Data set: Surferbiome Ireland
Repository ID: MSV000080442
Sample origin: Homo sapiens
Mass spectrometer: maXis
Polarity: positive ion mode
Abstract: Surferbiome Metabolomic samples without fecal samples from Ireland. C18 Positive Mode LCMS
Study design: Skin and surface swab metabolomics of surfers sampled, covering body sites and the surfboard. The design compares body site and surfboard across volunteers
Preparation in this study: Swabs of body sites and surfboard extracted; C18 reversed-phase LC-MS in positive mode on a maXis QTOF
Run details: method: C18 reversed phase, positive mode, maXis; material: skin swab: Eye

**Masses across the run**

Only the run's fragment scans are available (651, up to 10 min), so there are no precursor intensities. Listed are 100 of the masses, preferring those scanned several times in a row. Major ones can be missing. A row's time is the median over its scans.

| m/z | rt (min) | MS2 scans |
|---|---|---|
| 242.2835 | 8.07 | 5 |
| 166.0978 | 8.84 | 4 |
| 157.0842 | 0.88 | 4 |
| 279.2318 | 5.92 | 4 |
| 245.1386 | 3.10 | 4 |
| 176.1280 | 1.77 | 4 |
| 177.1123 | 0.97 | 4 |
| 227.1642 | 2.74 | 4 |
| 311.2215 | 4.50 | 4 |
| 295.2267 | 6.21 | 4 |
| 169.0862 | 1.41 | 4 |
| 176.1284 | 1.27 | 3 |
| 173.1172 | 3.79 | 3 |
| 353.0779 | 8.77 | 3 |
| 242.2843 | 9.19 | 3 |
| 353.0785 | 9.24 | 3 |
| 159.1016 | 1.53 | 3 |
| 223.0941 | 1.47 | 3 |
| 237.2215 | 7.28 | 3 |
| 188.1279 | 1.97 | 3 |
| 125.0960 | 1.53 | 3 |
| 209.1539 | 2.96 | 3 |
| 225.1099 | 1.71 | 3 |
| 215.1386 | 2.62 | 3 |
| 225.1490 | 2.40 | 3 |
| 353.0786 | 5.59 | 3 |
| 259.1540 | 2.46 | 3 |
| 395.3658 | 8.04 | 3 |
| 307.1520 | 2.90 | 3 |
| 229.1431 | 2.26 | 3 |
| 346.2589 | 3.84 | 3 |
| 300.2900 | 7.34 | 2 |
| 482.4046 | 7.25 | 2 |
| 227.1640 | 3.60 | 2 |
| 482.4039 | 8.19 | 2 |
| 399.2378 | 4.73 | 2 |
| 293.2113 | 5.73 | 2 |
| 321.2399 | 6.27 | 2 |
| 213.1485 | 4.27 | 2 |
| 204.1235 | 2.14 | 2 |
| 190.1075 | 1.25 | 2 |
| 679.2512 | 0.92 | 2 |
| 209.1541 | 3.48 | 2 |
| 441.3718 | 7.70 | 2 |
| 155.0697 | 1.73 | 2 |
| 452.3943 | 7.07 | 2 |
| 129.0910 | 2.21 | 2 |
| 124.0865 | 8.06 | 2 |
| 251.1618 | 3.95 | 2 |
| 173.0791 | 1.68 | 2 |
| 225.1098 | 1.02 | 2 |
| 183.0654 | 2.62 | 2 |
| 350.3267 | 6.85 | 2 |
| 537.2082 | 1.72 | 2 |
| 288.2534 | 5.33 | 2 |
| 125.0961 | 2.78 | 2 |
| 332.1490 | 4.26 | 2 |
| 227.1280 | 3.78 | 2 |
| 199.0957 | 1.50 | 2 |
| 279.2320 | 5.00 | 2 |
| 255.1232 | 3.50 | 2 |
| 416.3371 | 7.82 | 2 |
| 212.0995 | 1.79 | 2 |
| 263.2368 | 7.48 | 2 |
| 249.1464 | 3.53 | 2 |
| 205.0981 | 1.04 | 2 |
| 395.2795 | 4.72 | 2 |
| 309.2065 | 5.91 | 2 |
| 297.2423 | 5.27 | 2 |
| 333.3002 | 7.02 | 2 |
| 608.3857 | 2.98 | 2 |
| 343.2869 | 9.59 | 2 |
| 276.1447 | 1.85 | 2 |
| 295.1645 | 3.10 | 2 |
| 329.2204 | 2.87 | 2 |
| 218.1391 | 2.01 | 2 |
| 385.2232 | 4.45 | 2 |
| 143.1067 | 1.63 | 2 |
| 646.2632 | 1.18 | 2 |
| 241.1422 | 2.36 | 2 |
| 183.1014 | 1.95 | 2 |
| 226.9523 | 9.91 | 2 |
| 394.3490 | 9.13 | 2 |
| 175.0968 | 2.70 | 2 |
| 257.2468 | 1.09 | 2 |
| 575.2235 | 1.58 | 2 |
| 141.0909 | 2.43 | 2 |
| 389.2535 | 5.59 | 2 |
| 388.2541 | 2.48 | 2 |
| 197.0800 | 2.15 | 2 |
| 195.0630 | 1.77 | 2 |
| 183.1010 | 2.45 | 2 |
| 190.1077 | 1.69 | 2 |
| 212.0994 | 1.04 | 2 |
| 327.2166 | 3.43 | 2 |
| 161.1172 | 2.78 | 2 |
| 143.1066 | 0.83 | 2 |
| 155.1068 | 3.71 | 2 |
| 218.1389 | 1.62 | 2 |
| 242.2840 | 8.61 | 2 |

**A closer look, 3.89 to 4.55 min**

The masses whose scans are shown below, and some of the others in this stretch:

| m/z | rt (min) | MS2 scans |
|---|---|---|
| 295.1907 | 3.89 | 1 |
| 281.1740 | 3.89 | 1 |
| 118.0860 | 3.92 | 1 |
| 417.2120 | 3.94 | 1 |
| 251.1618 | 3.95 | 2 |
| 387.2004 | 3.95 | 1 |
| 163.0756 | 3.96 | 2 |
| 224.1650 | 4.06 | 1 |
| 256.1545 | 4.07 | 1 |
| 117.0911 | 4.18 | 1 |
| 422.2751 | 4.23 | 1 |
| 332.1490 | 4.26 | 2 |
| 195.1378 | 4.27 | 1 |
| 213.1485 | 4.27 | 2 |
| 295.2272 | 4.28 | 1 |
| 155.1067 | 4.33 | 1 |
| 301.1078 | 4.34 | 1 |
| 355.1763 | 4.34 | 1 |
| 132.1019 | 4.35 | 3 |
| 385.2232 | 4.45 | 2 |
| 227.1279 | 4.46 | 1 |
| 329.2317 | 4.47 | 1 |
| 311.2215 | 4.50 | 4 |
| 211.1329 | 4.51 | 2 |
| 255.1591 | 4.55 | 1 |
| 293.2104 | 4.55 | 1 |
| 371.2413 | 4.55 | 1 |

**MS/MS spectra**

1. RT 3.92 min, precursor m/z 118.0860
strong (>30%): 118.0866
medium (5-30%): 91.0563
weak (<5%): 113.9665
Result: Tentative composition C5H12NO2+. This scan alone may not settle the call.

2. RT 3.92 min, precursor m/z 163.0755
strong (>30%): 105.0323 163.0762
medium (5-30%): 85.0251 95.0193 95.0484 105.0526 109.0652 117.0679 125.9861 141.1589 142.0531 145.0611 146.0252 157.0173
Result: Assigned ions: 109.0652 C7H9O+, 95.0484 C6H7O+. Ion C10H11O2+, likely [M+H]+ of C10H10O2; structure open.

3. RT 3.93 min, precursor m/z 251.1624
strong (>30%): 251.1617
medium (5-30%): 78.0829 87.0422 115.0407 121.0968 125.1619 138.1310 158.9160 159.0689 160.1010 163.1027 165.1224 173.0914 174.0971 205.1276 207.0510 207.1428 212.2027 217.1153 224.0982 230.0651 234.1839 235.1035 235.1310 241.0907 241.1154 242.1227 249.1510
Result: Tentative composition C13H24NaO3+. This scan alone may not settle the call.

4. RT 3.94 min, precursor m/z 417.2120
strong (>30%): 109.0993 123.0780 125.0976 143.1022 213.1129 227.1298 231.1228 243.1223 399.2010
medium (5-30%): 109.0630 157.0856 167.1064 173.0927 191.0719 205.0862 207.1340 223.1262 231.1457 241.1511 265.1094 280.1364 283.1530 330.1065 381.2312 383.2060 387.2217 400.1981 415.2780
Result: Mass differences fit H2O to 399.2010. Tentative formulas, best first: C19H30N4NaO5+ 0.10. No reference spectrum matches.

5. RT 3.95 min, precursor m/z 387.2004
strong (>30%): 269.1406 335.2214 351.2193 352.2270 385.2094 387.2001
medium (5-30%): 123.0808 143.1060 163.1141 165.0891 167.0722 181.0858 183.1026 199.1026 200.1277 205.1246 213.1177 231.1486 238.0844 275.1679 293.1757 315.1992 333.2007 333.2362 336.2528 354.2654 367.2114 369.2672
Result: Small ions: 123.0808 C8H11O+. Formula: undetermined. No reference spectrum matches.

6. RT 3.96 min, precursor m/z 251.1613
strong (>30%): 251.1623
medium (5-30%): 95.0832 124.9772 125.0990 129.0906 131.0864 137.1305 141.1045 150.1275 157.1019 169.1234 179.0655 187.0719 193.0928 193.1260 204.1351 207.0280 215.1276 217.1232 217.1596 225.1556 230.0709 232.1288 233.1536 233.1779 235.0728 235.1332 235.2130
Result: Tentative composition C13H24NaO3+. This scan alone may not settle the call.

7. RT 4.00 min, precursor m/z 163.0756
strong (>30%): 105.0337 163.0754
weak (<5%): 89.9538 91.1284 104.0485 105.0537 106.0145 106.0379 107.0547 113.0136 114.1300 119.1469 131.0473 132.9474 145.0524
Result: Tentative composition C10H11O2+. May be an in-source fragment.

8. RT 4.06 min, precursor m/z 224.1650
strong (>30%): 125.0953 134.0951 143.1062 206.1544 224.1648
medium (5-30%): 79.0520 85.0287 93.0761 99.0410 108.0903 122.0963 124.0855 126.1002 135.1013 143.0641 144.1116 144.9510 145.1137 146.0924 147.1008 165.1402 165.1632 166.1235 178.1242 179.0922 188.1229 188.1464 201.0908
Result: Mass differences fit H2O to 206.1544. Assigned product ions: 143.1062 C8H15O2+, 125.0953 C8H13O+. The ion is C13H22NO2+.

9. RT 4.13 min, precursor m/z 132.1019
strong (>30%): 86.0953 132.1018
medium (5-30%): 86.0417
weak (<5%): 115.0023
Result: Mass differences fit CH2O2 to 86.0953. The ion is C6H14NO2+. This scan alone may not settle the call.

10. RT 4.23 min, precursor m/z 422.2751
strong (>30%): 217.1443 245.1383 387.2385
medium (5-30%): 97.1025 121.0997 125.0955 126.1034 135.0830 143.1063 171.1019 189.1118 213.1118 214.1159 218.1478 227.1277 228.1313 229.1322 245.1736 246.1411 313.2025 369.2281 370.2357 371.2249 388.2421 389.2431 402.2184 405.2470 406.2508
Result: Mass differences fit NH3 to 405.2470, H2O + NH3 to 387.2385. Fragments: 387.2385 C20H35O7+, 245.1383 C12H21O5+, 217.1443 C11H21O4+, 189.1118 C9H17O4+. Tentative composition C20H40NO8+.

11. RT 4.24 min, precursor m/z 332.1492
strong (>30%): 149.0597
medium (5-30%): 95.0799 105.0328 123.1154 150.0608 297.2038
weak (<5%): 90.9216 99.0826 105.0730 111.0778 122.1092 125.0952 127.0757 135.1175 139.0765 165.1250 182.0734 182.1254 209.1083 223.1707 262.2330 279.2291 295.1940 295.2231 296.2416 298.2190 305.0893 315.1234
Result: Fragment formulas: 149.0597 C9H9O2+, 105.0328 C7H5O+. Tentative composition C18H22NO5+.

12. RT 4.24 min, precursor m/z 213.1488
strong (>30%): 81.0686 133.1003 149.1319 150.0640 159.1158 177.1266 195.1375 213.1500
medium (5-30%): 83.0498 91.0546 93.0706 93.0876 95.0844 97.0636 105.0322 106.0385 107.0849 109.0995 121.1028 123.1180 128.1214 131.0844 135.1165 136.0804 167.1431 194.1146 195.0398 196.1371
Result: Mass differences fit H2O to 195.1375, 2 H2O to 177.1266, 3 H2O to 159.1158, CH2O2 + H2O to 149.1319. Assigned product ions: 195.1375 C12H19O2+, 149.1319 C11H17+. Ion C12H21O3+, likely [M+H]+ of C12H20O3; structure open.

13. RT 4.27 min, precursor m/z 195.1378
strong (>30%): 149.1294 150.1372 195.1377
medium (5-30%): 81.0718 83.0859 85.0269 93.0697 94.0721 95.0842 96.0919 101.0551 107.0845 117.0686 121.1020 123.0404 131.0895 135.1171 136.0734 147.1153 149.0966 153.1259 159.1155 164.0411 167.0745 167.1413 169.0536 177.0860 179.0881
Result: Mass differences fit 2 H2O to 159.1155, C2H2O to 153.1259, C2H6O to 149.0966, C2H4O2 to 135.1171. The ion is C12H19O2+. This scan alone may not settle the call.

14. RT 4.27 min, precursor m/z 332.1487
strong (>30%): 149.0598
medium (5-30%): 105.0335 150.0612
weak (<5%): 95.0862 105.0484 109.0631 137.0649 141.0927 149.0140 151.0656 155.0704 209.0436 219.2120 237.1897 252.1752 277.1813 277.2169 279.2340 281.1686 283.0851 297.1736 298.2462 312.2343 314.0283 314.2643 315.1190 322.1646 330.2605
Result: The ion is C18H22NO5+. This scan alone may not settle the call.

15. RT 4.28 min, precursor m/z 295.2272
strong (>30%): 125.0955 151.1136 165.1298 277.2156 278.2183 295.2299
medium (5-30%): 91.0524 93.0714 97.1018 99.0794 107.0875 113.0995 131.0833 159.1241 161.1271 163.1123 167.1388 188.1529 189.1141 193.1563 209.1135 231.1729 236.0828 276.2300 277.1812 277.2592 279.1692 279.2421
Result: Mass differences fit H2O to 277.2156. Small ions: 163.1123 C11H15O+, 97.1018 C7H13+. Formula: undetermined. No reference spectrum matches.

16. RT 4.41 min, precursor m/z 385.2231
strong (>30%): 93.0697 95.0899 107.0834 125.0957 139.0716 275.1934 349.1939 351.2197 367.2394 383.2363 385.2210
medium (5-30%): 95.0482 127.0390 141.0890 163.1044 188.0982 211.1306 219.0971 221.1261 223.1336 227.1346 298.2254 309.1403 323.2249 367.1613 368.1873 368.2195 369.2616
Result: Tentative composition C20H33O7+. This scan alone may not settle the call. Much of the strong signal is not assigned to this ion.

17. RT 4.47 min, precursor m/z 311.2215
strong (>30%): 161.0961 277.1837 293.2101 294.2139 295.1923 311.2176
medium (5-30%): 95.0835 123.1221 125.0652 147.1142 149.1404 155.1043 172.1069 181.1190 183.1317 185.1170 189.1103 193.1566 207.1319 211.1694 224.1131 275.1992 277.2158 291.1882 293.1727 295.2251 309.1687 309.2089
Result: Mass differences fit H2O to 293.2101, 2 H2O to 275.1992. Small ions: 149.1404 C5H17N4O+. Formula: undetermined. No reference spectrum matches.

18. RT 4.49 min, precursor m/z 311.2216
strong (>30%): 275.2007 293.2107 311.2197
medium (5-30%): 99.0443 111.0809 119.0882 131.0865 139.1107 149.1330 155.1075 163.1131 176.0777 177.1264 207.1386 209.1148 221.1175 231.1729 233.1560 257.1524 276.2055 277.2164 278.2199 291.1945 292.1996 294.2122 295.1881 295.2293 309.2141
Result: Mass differences fit H2O to 293.2107, 2 H2O to 275.2007. Peaks explained: 293.2107 C18H29O3+, 275.2007 C18H27O2+. Tentative composition C18H31O4+.

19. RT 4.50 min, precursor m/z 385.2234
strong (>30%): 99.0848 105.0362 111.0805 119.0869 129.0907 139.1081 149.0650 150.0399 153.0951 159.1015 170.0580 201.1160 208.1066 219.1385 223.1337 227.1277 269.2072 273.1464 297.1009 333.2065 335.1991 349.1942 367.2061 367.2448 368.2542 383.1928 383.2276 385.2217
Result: Peaks explained: 227.1277 C12H19O4+, 223.1337 C13H19O3+, 129.0907 C7H13O2+, 111.0805 C7H11O+. Tentative composition C20H33O7+.

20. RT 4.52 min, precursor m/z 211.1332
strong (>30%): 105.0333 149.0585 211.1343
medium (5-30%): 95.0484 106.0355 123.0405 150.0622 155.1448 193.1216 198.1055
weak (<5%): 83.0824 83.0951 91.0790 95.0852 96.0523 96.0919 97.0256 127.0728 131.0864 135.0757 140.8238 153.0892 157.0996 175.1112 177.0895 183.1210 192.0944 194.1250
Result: Mass differences fit H2O to 193.1216. Fragments: 193.1216 C12H17O2+, 105.0333 C7H5O+, 95.0484 C6H7O+. Ion C12H19O3+, likely [M+H]+ of C12H18O3; structure open.

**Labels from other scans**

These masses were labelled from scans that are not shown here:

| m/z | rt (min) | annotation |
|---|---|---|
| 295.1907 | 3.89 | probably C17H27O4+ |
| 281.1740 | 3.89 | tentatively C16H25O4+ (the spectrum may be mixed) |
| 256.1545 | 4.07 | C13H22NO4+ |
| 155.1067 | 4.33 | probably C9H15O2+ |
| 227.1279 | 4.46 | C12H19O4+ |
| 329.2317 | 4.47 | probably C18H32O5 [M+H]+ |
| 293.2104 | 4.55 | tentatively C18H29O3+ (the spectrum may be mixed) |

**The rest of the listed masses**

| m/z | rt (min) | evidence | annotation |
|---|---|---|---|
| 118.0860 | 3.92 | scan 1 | tentatively C5H12NO2+ |
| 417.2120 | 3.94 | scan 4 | not assigned |
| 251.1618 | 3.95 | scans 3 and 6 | tentatively C13H24NaO3+ |
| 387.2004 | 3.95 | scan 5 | not assigned |
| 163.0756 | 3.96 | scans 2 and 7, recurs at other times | probably C10H10O2 [M+H]+ (perhaps background, or a peak's tail) |
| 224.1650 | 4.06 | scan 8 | probably C13H22NO2+ |
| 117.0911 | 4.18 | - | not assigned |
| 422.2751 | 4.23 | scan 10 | tentatively C20H40NO8+ |
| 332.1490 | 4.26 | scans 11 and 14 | tentatively C18H22NO5+ |
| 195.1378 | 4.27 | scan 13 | probably C12H19O2+ |
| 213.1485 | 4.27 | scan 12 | probably C12H20O3 [M+H]+ |
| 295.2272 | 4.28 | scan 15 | not assigned |
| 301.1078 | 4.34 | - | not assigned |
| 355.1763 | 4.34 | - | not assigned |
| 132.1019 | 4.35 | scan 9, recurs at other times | probably C6H14NO2+ (perhaps background, or a peak's tail) |
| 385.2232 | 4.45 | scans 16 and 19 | tentatively C20H33O7+ (the spectrum may be mixed) |
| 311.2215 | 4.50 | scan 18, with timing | probably [M+H-H2O]+ of the molecule that gives 329.2317 (C18H32O5) |
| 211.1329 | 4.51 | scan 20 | probably C12H18O3 [M+H]+ |
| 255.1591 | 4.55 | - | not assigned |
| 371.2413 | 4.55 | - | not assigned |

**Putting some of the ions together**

- At 4.47 min, 2 masses probably come from one molecule, C18H32O5: 329.2317 [M+H]+ and 311.2215 [M+H-H2O]+.